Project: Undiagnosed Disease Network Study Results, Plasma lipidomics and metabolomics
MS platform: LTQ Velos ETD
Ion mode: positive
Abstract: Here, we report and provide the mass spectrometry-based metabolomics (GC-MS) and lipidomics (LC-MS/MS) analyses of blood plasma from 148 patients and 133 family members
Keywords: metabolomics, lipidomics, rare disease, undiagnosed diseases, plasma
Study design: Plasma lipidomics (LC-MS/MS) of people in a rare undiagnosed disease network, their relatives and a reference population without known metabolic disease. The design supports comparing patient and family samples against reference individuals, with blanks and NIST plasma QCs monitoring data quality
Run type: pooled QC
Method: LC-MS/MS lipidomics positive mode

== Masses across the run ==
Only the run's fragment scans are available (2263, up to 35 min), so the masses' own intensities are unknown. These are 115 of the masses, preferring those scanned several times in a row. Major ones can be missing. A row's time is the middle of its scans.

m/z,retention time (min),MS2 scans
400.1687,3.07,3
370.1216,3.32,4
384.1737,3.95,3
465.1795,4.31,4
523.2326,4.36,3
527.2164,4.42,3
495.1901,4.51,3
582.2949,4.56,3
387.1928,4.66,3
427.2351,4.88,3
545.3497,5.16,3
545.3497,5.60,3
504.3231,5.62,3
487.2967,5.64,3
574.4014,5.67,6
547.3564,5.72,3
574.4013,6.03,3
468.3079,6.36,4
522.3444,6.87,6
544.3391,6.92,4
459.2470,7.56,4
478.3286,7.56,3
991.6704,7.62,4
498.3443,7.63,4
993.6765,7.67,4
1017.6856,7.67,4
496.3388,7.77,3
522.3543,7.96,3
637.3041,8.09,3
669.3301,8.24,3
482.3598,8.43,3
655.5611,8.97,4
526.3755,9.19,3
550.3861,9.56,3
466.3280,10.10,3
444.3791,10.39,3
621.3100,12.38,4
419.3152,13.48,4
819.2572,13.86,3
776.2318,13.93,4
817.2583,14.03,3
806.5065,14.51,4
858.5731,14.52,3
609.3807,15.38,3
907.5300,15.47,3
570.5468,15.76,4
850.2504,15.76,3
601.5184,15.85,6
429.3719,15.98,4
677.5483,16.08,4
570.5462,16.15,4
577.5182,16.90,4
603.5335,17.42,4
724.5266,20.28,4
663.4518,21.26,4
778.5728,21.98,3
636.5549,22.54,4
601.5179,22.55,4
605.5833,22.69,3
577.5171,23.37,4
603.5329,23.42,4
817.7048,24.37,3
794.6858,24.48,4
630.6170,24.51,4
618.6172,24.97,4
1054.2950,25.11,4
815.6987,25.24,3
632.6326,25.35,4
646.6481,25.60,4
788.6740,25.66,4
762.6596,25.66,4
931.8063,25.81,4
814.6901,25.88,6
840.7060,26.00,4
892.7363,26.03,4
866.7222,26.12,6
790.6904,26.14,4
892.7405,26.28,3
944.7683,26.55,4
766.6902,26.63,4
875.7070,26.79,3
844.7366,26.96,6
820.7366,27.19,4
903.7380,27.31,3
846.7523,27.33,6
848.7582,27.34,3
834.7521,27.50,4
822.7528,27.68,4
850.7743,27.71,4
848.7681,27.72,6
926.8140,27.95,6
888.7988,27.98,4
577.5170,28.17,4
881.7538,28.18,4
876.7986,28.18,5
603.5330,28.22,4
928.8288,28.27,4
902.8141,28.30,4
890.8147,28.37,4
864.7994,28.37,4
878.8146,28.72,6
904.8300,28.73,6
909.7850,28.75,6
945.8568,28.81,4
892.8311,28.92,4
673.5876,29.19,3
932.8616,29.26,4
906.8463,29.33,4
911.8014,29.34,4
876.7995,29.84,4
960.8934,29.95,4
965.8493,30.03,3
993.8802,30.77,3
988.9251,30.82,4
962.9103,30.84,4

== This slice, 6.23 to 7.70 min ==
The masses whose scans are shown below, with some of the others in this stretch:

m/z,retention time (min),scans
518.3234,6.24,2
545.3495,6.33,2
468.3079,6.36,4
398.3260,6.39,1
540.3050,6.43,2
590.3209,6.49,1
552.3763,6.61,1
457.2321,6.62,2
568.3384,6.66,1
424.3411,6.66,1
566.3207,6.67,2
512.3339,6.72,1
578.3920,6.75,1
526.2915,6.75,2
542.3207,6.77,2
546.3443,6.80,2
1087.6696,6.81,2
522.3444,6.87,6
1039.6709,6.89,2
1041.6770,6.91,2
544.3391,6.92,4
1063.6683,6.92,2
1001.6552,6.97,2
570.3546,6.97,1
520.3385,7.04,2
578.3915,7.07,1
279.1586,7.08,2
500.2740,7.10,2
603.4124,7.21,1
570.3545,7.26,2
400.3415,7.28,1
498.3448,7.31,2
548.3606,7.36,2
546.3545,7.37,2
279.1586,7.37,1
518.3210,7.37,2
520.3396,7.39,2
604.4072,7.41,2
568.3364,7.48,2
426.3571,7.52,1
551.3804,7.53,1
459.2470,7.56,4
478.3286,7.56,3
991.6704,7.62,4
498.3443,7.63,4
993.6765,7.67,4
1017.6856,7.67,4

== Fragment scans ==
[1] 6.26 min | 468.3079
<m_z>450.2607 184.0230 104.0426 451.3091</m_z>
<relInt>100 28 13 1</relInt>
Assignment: Tentative composition C22H47NO7P+. This scan alone may not settle the call. Some main peaks are unassigned, so the spectrum may be mixed.

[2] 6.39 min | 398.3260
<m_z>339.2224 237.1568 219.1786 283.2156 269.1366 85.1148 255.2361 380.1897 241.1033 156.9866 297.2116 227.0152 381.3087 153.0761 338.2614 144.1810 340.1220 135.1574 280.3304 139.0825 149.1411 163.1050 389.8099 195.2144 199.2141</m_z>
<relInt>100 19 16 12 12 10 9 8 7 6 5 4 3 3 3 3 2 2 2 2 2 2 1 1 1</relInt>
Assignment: Ion formula C23H44NO4+; adduct and structure open. This scan alone may not settle the call. Some main peaks are unassigned, so the spectrum may be mixed.

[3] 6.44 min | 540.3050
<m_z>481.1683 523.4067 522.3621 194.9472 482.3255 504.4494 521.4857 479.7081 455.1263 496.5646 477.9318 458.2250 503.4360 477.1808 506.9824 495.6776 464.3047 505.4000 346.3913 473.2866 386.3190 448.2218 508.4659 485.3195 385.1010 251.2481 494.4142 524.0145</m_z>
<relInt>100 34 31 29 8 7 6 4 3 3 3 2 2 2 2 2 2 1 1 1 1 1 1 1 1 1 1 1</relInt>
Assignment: Ion formula C26H48NNaO7P+; adduct and structure open. This scan alone may not settle the call. Some main peaks are unassigned, so the spectrum may be mixed.

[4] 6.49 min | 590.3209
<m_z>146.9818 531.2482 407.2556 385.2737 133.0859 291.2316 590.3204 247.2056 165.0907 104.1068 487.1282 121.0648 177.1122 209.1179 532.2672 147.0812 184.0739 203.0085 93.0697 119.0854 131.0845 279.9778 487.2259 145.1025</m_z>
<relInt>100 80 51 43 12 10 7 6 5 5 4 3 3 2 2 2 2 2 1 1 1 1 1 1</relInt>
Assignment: Likely the lipid LPC 22:6 (C30H50NO7P, [M+Na]+). Confidence 0.76.
Fragment ions: 590.3204 C30H50NNaO7P+ precursor; 531.2482 C27H41NaO7P+ (loss of C3H9N); 385.2737 C25H37O3+; 291.2316 C19H31O2+; 247.2056 C17H27O+; 165.0907 C10H13O2+; 146.9818 C2H5NaO4P+; 104.1068 C5H14NO+

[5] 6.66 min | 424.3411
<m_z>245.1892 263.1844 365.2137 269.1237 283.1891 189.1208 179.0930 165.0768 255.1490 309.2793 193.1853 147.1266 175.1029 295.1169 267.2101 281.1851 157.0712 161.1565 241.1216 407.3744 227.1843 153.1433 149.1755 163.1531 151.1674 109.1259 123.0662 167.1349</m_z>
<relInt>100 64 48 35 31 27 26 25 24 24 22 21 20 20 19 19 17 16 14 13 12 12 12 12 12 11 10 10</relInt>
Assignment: Tentative composition C25H46NO4+. This scan alone may not settle the call.

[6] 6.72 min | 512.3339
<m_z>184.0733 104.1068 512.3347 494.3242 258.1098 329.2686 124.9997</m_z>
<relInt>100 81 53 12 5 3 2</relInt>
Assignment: A weak lead: LPC 16:0;O, C24H50NO8P, [M+H]+. Confidence 0.99.
Fragment ions: 512.3347 C24H51NO8P+ precursor; 494.3242 C24H49NO7P+ (loss of H2O); 258.1098 C8H21NO6P+; 184.0733 C5H15NO4P+; 104.1068 C5H14NO+

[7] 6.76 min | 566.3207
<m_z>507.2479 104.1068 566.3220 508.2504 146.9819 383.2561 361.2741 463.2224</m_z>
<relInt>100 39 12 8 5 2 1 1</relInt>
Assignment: Likely the lipid LPC 20:4 (C28H50NO7P, [M+Na]+). Confidence 0.89.
Fragment ions: 566.3220 C28H50NNaO7P+ precursor; 507.2479 C25H41NaO7P+ (loss of C3H9N); 146.9819 C2H5NaO4P+; 104.1068 C5H14NO+

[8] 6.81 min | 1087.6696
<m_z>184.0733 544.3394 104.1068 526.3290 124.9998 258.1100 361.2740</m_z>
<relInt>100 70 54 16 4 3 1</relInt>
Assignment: Tentative composition C56H101N2O14P2+. Confidence 0.59.
Fragment ions: 184.0733 C5H15NO4P+; 104.1068 C5H14NO+

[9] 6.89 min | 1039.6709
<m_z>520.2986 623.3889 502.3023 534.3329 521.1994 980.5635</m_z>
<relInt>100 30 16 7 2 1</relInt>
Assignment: Tentative composition C52H101N2O14P2+. This scan alone may not settle the call. Some main peaks are unassigned, so the spectrum may be mixed.

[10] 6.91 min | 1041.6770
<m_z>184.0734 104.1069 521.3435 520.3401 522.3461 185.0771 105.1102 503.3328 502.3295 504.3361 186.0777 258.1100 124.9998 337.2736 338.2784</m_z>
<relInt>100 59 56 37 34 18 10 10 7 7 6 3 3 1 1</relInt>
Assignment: Tentative composition C52H101N2O14P2+. What was isolated is the M+2 isotope of that ion. Confidence 0.80.

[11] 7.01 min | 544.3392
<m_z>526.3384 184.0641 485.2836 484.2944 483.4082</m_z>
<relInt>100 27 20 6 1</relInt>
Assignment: Ion formula C28H51NO7P+; adduct and structure open. This scan alone may not settle the call. Some main peaks are unassigned, so the spectrum may be mixed.

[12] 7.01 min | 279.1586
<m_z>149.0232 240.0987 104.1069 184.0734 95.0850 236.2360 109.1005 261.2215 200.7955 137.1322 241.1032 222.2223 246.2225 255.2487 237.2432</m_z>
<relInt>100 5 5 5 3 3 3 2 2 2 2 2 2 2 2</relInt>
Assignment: Tentatively Dibutyl phthalate, CCCCOC(=O)c1ccccc1C(=O)OCCCC or a related isomer (C16H22O4, [M+H]+). Confidence 0.51.
Fragment ions: 149.0232 C8H5O3+ (loss of C8H18O)

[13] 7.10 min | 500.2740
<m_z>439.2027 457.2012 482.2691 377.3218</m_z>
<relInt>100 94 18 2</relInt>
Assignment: Ion formula C23H44NNaO7P+; adduct and structure open. This scan alone may not settle the call. Some main peaks are unassigned, so the spectrum may be mixed.

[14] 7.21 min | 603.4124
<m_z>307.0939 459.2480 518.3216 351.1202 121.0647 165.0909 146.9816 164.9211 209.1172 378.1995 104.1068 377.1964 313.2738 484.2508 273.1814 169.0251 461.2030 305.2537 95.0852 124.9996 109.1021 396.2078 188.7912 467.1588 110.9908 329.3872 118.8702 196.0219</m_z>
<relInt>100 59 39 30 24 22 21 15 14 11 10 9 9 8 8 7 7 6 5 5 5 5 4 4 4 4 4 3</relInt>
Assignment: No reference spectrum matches. No formula scored well. Fragments with one fitting formula: 121.0647 C8H9O+, 104.1068 C5H14NO+, 95.0852 C7H11+.

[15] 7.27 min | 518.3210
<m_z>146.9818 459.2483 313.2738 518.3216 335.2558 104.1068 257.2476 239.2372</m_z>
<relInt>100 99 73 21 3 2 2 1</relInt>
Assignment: A weak lead: LPC 16:0, C24H50NO7P, [M+Na]+. Confidence 0.64.
Fragment ions: 518.3216 C24H50NNaO7P+ precursor; 459.2483 C21H41NaO7P+ (loss of C3H9N); 313.2738 C19H37O3+; 146.9818 C2H5NaO4P+

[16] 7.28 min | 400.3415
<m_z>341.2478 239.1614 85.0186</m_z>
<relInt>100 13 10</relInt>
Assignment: Ion formula C23H46NO4+; adduct and structure open. This scan alone may not settle the call. Some main peaks are unassigned, so the spectrum may be mixed.

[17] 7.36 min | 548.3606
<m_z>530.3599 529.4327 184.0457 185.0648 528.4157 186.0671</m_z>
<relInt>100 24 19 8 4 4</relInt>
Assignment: Tentative composition C28H53NO7P+. What was isolated is the M+2 isotope of that ion.

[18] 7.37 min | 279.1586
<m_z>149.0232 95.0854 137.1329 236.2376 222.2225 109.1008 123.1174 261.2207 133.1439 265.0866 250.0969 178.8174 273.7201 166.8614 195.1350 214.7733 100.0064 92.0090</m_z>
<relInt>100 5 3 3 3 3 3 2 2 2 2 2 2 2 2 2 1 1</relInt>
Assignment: C16H23O4+; most likely C16H22O4 as [M+H]+. No structure assigned. Confidence 0.83. Likely class: Benzene and substituted derivatives. This scan alone may not settle the call.
Possible structures for C16H22O4 [M+H]+ (probability): 0.27 Diisobutyl phthalate, CC(C)COC(=O)c1ccccc1C(=O)OCC(C)C; 0.08 Dibutyl phthalate, CCCCOC(=O)c1ccccc1C(=O)OCCCC; 0.06 Octyl hydrogen phthalate, CCCCCCCCOC(=O)c1ccccc1C(=O)O; 0.59 something else
Fragment ions: 149.0232 C8H5O3+ (loss of C8H18O); 95.0854 C7H11+ (loss of C9H12O4)

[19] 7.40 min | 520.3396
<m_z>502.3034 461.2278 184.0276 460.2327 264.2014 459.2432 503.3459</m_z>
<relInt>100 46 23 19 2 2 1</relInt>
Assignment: Ion formula C26H51NO7P+; adduct and structure open. Confidence 0.98. Likely class: Glycerophospholipids. This scan alone may not settle the call.
Fragment ions: 502.3034 C26H47O7P+•; 184.0276 C8H9O3P+•

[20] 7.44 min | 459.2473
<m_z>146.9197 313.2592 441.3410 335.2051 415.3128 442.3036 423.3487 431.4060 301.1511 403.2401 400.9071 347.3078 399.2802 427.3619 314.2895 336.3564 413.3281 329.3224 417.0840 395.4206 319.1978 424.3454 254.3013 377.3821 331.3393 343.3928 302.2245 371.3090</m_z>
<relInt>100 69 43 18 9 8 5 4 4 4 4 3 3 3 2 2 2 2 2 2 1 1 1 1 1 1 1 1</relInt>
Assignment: Tentative composition C21H41NaO7P+. This scan alone may not settle the call. Some main peaks are unassigned, so the spectrum may be mixed.

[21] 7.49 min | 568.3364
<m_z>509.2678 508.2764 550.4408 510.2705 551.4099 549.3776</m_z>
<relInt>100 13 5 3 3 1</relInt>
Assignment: Tentative composition C28H52NNaO7P+.

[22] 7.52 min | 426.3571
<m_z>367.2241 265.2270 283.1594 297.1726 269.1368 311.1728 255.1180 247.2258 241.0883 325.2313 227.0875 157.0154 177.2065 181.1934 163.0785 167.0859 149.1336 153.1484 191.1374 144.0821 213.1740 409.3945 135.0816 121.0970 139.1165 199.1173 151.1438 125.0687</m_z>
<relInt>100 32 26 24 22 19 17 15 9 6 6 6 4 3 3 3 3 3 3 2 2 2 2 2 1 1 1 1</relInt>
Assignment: Tentative composition C25H48NO4+. This scan alone may not settle the call. Some main peaks are unassigned, so the spectrum may be mixed.

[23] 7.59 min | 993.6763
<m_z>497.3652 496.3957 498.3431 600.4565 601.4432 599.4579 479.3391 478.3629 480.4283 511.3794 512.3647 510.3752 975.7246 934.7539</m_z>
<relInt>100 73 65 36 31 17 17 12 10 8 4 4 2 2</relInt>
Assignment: Tentative composition C48H101N2O14P2+. What was isolated is the M+2 isotope of that ion. Confidence 0.87.

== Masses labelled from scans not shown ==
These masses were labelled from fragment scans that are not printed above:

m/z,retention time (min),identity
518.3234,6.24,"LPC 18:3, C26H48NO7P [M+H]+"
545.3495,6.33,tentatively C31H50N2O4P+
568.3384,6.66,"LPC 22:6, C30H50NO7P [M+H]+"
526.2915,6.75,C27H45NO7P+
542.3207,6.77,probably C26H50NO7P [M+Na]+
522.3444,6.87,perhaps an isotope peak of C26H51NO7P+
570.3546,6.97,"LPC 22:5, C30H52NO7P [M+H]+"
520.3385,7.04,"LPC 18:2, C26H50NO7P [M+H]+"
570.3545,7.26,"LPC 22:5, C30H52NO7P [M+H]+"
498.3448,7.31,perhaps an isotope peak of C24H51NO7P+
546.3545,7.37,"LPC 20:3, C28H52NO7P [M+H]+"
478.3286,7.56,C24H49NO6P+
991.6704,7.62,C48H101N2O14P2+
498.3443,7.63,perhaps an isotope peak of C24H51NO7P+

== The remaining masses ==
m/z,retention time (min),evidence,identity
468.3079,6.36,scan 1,tentatively C22H47NO7P+ (the spectrum may be mixed)
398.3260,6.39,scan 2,probably C23H44NO4+ (the spectrum may be mixed)
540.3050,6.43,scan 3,probably C26H48NNaO7P+ (the spectrum may be mixed)
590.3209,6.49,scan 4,"likely LPC 22:6, C30H50NO7P [M+Na]+"
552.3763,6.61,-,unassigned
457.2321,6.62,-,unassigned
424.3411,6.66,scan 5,tentatively C25H46NO4+
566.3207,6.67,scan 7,"likely LPC 20:4, C28H50NO7P [M+Na]+"
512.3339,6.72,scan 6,"tentatively LPC 16:0;O, C24H50NO8P [M+H]+"
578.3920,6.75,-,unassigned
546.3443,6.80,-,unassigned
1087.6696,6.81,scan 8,tentatively C56H101N2O14P2+
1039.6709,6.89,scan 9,tentatively C52H101N2O14P2+ (the spectrum may be mixed)
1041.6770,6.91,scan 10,perhaps an isotope peak of C52H101N2O14P2+
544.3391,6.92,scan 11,probably C28H51NO7P+ (the spectrum may be mixed)
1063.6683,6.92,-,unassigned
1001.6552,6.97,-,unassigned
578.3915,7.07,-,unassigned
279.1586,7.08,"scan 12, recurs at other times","tentatively Dibutyl phthalate or an isomer, C16H22O4 [M+H]+, usually a lab contaminant (perhaps background, or a peak's tail)"
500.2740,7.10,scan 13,probably C23H44NNaO7P+ (the spectrum may be mixed)
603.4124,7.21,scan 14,unassigned
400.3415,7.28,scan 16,probably C23H46NO4+ (the spectrum may be mixed)
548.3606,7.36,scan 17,perhaps an isotope peak of C28H53NO7P+
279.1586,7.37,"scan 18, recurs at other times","probably C16H22O4 [M+H]+ (perhaps background, or a peak's tail)"
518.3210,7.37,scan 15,"tentatively LPC 16:0, C24H50NO7P [M+Na]+"
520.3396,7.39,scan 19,probably C26H51NO7P+
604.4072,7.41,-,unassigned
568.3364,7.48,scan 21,tentatively C28H52NNaO7P+
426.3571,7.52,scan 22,tentatively C25H48NO4+ (the spectrum may be mixed)
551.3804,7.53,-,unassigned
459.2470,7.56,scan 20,tentatively C21H41NaO7P+ (the spectrum may be mixed)
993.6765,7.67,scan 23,perhaps an isotope peak of C48H101N2O14P2+
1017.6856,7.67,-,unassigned